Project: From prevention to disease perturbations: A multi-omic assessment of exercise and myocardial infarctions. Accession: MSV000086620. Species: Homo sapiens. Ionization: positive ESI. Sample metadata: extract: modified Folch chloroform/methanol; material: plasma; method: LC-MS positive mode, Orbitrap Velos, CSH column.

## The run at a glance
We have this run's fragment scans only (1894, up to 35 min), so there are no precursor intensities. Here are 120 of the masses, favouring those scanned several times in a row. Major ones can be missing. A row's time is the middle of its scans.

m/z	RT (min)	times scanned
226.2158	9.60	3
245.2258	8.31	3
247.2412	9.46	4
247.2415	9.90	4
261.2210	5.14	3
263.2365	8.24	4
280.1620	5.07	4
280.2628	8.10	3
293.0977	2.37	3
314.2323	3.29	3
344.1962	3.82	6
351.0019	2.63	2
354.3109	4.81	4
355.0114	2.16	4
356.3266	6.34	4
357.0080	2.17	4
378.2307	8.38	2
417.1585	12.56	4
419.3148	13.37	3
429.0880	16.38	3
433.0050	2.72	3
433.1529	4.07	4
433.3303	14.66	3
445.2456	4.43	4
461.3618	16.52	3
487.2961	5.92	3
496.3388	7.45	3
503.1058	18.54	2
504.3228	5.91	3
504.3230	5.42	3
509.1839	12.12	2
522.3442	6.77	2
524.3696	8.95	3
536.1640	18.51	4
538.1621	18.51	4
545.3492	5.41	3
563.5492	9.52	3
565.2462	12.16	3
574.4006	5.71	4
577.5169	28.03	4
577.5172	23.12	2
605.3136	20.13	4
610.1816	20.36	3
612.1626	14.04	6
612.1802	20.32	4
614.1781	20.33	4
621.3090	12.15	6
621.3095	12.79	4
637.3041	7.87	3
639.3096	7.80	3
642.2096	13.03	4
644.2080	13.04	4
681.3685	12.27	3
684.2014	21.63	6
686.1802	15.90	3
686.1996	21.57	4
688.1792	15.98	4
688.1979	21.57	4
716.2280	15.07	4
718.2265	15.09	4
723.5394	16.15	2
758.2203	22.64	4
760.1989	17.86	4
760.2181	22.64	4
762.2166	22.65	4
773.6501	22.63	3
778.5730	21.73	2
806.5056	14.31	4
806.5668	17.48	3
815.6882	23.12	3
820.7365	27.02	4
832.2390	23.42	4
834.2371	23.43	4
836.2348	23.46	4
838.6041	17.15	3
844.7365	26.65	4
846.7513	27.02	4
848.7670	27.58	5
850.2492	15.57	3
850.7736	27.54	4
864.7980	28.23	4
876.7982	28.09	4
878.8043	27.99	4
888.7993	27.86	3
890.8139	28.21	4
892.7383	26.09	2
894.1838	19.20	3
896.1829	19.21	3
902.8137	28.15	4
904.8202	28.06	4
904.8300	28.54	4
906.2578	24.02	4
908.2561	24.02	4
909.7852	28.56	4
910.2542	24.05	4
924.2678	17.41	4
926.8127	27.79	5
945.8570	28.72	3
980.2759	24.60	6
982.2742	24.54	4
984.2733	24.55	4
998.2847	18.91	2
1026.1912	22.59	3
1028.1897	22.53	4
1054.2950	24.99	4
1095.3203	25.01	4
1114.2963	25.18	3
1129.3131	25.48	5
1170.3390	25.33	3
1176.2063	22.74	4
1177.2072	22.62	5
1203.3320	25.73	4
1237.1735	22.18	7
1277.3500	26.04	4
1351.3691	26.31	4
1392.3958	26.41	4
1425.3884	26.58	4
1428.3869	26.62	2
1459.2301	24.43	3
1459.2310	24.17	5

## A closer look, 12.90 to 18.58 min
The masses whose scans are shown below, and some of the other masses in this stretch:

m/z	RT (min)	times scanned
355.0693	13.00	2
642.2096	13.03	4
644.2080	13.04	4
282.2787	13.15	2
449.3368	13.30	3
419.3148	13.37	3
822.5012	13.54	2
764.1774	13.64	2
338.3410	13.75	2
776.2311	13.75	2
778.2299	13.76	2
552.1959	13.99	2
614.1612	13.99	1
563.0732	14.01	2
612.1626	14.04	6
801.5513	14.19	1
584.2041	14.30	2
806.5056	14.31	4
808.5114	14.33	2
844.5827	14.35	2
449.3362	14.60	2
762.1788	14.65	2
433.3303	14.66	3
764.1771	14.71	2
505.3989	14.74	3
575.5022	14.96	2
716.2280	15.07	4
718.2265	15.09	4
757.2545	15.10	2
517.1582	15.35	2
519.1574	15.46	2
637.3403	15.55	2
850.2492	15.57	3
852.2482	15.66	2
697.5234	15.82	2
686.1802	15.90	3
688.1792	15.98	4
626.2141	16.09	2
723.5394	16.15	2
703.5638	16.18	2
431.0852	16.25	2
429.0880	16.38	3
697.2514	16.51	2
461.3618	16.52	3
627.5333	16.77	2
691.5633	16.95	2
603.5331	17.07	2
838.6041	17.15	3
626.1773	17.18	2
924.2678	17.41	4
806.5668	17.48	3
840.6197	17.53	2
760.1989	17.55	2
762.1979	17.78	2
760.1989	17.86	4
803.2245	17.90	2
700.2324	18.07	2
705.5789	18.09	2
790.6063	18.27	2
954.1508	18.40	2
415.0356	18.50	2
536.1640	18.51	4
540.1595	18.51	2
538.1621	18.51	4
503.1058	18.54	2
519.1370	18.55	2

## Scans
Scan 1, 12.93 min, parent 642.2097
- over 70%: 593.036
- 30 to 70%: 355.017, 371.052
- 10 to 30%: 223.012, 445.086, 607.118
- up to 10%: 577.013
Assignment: Reads as siloxane background ion. A better scan would help confirm this.

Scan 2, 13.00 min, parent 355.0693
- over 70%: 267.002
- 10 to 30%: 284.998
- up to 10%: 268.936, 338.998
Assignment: Reads as siloxane background ion. A better scan would help confirm this.

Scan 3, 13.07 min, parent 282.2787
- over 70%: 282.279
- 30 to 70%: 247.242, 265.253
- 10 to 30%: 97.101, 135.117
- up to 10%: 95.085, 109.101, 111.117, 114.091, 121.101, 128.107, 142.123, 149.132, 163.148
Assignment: Tentatively the lipid FA 18:1 amide (C18H35NO, [M+H]+).
Annotated peaks: 282.279 precursor; 265.253 C18H33O+ loss of NH3; 247.242 C18H31+ loss of H2O + NH3; 149.132 C11H17+; 142.123 C8H16NO+; 135.117 C10H15+; 128.107 C7H14NO+; 121.101 C9H13+; 114.091 C6H12NO+; 111.117 C8H15+; 109.101 C8H13+; 97.101 C7H13+; 95.085 C7H11+

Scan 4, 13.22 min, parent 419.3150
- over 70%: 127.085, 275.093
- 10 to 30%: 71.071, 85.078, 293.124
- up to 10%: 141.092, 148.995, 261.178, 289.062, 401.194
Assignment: Tentative composition C26H43O4+. A better scan would help confirm this. Much of the strong signal is not assigned to this ion.

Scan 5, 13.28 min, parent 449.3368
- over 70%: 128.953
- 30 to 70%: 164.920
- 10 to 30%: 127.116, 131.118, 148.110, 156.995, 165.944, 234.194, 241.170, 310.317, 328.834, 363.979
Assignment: Tentative composition C26H45N2O4+. A better scan would help confirm this.

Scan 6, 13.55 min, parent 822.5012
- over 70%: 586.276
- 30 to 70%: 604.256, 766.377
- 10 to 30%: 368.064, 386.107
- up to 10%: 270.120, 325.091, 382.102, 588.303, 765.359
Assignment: C48H69N3NaO7+; most likely C48H69N3O7 as [M+Na]+. No structure assigned. A better scan would help confirm this.
Annotated peaks: 588.303 C32H43N3NaO6+; 586.276 C33H41NNaO7+; 368.064 C19H11N3NaO4+
Chance of each structure for C48H69N3O7 [M+Na]+: CC(C)(C)c1cc(Cn2c(=O)n(Cc3cc(C(C)(C)C)c(O)c(C(C)(C)C)c3)c(=O)n(Cc3cc(C(C)(C)C)c(O)c(C(C)(C)CO)c3)c2=O)cc(C(C)(C)C)c1O (in silico) (0.05); CC(C)(C)c1cc(Cn2c(=O)n(Cc3cc(C(C)(C)C)c(O)c(C(C)(C)C)c3)c(=O)n(C(O)c3cc(C(C)(C)C)c(O)c(C(C)(C)C)c3)c2=O)cc(C(C)(C)C)c1O (in silico) (0.03); CC(C)(C)c1cc(Cn2c(=O)n(Cc3cc(C(C)(C)C)c(O)c(C(C)(C)C)c3)c(=O)n(Cc3cc(C(C)(C)C)c(O)c(C(C)(C)C)c3O)c2=O)cc(C(C)(C)C)c1O (in silico) (0.03); other (0.89)

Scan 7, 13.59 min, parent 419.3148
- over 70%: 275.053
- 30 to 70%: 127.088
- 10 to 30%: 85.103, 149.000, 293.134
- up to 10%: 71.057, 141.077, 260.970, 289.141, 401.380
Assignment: Composition C26H43O4+; not identified further. A better scan would help confirm this. Much of the strong signal is not assigned to this ion.

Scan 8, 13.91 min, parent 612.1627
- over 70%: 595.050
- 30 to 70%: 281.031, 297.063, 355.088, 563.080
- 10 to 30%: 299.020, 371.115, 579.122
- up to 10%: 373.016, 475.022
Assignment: Reads as siloxane background ion. A better scan would help confirm this.

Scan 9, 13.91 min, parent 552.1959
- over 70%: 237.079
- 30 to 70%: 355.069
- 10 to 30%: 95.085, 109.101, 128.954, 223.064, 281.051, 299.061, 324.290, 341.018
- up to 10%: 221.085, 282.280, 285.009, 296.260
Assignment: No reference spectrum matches. No formula scored well. Small ions: 109.101 C8H13+, 95.085 C7H11+.

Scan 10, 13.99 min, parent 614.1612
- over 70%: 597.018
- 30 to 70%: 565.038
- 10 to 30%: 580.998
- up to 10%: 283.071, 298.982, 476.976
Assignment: Reads as siloxane background ion. A better scan would help confirm this.

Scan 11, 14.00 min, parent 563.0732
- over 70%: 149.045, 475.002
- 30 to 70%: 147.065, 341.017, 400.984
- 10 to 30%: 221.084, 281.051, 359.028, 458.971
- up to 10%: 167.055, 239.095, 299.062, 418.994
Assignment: Reads as siloxane background ion.

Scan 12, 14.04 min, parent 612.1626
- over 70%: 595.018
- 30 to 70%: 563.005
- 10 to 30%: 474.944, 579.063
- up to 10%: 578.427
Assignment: Reads as siloxane background ion. A better scan would help confirm this.

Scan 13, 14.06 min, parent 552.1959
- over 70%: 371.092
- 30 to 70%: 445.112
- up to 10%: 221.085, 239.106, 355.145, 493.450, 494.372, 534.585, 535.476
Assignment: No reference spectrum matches. Candidate ion formulas, none certain: C28H30N3O9+, score 0.08.

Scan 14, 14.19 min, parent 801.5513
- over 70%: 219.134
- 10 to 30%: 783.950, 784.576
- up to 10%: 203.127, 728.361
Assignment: C48H73N4O6+; most likely C48H69N3O6 as [M+NH4]+. No structure assigned. Another ion of the same compound would help confirm this.
Annotated peaks: 219.134 C9H19N2O4+; 203.127 C10H19O4+

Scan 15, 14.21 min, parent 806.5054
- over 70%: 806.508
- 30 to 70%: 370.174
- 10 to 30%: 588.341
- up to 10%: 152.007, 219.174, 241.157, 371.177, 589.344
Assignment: Tentatively CC(C)Cc1cc(Cn2c(=O)n(Cc3cc(CC(C)C)c(O)c(C(C)(C)C)c3)c(=O)n(Cc3cc(CC(C)C)c(O)c(C(C)(C)C)c3)c2=O)cc(C(C)(C)C)c1O or a related isomer (C48H69N3O6, [M+Na]+). Class: Benzene and substituted derivatives.
Annotated peaks: 806.508 precursor; 370.174 C18H25N3NaO4+; 241.157 C15H22NaO+; 219.174 C15H23O+; 152.007 C3H3N3NaO3+

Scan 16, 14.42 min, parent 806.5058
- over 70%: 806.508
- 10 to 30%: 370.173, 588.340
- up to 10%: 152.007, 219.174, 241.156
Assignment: Tentatively CC(C)Cc1cc(Cn2c(=O)n(Cc3cc(CC(C)C)c(O)c(C(C)(C)C)c3)c(=O)n(Cc3cc(CC(C)C)c(O)c(C(C)(C)C)c3)c2=O)cc(C(C)(C)C)c1O or a related isomer (C48H69N3O6, [M+Na]+). Class: Benzene and substituted derivatives.
Annotated peaks: 806.508 precursor; 370.173 C18H25N3NaO4+; 241.156 C15H22NaO+; 219.174 C15H23O+; 152.007 C3H3N3NaO3+

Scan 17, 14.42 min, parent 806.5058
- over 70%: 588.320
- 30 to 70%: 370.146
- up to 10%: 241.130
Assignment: C48H69N3NaO6+; most likely C48H69N3O6 as [M+Na]+. No structure assigned. Class: Benzene and substituted derivatives. A better scan would help confirm this.
Annotated peaks: 588.320 C36H43N3NaO3+; 370.146 C27H18N2+•; 241.130 C13H18N2NaO+

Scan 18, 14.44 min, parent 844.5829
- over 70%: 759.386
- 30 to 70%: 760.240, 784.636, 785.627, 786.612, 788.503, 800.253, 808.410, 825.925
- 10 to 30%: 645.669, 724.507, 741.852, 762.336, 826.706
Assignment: Tentative composition C49H83NO8P+. Much of the strong signal is not assigned to this ion.

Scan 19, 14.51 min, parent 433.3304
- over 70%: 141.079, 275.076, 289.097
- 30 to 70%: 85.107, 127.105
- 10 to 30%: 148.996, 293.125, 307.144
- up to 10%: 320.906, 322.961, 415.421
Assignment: Tentative composition C27H45O4+. A better scan would help confirm this. Much of the strong signal is not assigned to this ion.

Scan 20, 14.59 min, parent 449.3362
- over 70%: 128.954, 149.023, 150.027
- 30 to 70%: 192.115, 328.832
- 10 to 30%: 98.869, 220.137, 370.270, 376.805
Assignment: Tentative composition C26H45N2O4+. A better scan would help confirm this.

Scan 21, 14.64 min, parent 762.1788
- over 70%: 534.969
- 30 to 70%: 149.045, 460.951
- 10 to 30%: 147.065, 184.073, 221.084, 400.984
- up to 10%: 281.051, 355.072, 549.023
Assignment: Reads as siloxane background ion. A better scan would help confirm this.

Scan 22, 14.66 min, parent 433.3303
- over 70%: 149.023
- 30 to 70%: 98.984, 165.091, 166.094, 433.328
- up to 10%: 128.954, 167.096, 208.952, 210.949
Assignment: Tentative composition C27H45O4+.
Annotated peaks: 433.328 precursor; 165.091 C10H13O2+; 149.023 C8H5O3+
Chance of each structure for C27H44O4 [M+H]+: 2-O-decyl 1-O-nonyl benzene-1,2-dicarboxylate, CCCCCCCCCCOC(=O)c1ccccc1C(=O)OCCCCCCCCC (0.16); other (0.84)

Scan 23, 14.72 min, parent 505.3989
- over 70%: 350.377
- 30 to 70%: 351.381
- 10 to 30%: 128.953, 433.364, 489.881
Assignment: Tentative composition C30H53N2O4+. A better scan would help confirm this.

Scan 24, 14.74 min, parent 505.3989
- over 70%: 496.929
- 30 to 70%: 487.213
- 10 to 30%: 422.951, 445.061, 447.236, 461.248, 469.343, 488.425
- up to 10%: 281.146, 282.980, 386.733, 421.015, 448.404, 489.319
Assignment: Tentative composition C30H53N2O4+. A better scan would help confirm this.

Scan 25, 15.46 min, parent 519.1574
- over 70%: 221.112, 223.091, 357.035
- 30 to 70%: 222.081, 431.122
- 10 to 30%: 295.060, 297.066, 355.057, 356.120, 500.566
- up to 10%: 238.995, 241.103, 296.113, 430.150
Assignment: Reads as siloxane background ion. A better scan would help confirm this.

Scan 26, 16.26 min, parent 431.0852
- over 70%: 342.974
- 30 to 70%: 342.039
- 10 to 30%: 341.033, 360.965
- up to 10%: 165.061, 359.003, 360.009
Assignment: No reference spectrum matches. Candidate ion formulas, none certain: C15H19N4O9S+, score 0.51. The first would be C15H18N4O9S as [M+H]+.

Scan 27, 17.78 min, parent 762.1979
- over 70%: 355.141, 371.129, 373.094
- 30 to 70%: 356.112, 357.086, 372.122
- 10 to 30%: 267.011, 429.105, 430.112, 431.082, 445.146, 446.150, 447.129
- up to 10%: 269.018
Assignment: Reads as siloxane background ion. A better scan would help confirm this.

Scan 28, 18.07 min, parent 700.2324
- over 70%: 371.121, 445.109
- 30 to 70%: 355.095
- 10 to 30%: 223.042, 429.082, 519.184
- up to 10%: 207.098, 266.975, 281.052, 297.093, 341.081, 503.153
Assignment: Reads as siloxane background ion. A better scan would help confirm this.

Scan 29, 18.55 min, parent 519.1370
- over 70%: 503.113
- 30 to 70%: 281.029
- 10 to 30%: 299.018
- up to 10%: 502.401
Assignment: Reads as siloxane background ion. A better scan would help confirm this.

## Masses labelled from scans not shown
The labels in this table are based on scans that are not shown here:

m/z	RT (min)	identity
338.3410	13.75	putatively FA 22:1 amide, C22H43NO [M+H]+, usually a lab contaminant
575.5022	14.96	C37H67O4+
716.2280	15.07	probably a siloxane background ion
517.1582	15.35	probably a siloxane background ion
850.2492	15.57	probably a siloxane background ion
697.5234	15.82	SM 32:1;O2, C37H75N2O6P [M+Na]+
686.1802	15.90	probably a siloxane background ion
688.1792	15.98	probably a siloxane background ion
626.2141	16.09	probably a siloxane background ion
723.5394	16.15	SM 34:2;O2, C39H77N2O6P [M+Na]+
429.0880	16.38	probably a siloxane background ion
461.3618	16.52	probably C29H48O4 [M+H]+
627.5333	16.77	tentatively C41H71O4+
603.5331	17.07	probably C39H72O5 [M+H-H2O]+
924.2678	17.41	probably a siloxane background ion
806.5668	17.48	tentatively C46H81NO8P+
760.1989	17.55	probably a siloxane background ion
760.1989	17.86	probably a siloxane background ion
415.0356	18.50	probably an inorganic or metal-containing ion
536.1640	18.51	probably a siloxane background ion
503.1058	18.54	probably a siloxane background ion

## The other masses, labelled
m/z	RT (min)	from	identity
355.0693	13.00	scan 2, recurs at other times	probably a siloxane background ion (perhaps background, or a peak's tail)
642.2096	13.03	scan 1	probably a siloxane background ion
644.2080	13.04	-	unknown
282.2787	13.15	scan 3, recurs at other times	tentatively FA 18:1 amide, C18H35NO [M+H]+, usually a lab contaminant (perhaps background, or a peak's tail)
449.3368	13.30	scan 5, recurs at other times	tentatively C26H45N2O4+ (perhaps background, or a peak's tail)
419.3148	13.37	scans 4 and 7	tentatively C26H43O4+ (the spectrum may be mixed)
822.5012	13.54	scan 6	probably C48H69N3O7 [M+Na]+
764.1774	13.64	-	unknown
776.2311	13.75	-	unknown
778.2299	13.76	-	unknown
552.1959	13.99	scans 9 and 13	unknown
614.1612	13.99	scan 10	probably a siloxane background ion
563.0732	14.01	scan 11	probably a siloxane background ion
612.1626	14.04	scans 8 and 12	probably a siloxane background ion
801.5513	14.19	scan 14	probably C48H69N3O6 [M+NH4]+
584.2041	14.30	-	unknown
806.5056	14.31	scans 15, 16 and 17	tentatively CC(C)Cc1cc(Cn2c(=O)n(Cc3cc(CC(C)C)c(O)c(C(C)(C)C)c3)c(=O)n(Cc3cc(CC(C)C)c(O)c(C(C)(C)C)c3)c2=O)cc(C(C)(C)C)c1O or an isomer, C48H69N3O6 [M+Na]+, usually a lab contaminant
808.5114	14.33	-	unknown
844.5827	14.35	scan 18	tentatively C49H83NO8P+ (the spectrum may be mixed)
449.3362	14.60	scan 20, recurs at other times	tentatively C26H45N2O4+ (perhaps background, or a peak's tail)
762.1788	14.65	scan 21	probably a siloxane background ion
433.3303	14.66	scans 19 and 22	tentatively C27H45O4+ (the spectrum may be mixed)
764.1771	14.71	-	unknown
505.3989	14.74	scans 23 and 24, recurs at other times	tentatively C30H53N2O4+ (perhaps background, or a peak's tail)
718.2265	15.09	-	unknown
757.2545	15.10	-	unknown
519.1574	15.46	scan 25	probably a siloxane background ion
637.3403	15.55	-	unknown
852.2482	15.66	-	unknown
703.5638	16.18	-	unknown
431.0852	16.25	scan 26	unknown
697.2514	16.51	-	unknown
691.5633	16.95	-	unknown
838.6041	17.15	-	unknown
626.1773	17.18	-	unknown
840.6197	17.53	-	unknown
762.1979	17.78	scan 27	probably a siloxane background ion
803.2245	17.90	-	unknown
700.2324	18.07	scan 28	probably a siloxane background ion
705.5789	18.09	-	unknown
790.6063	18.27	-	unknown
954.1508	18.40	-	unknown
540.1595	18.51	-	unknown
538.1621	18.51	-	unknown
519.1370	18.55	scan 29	probably a siloxane background ion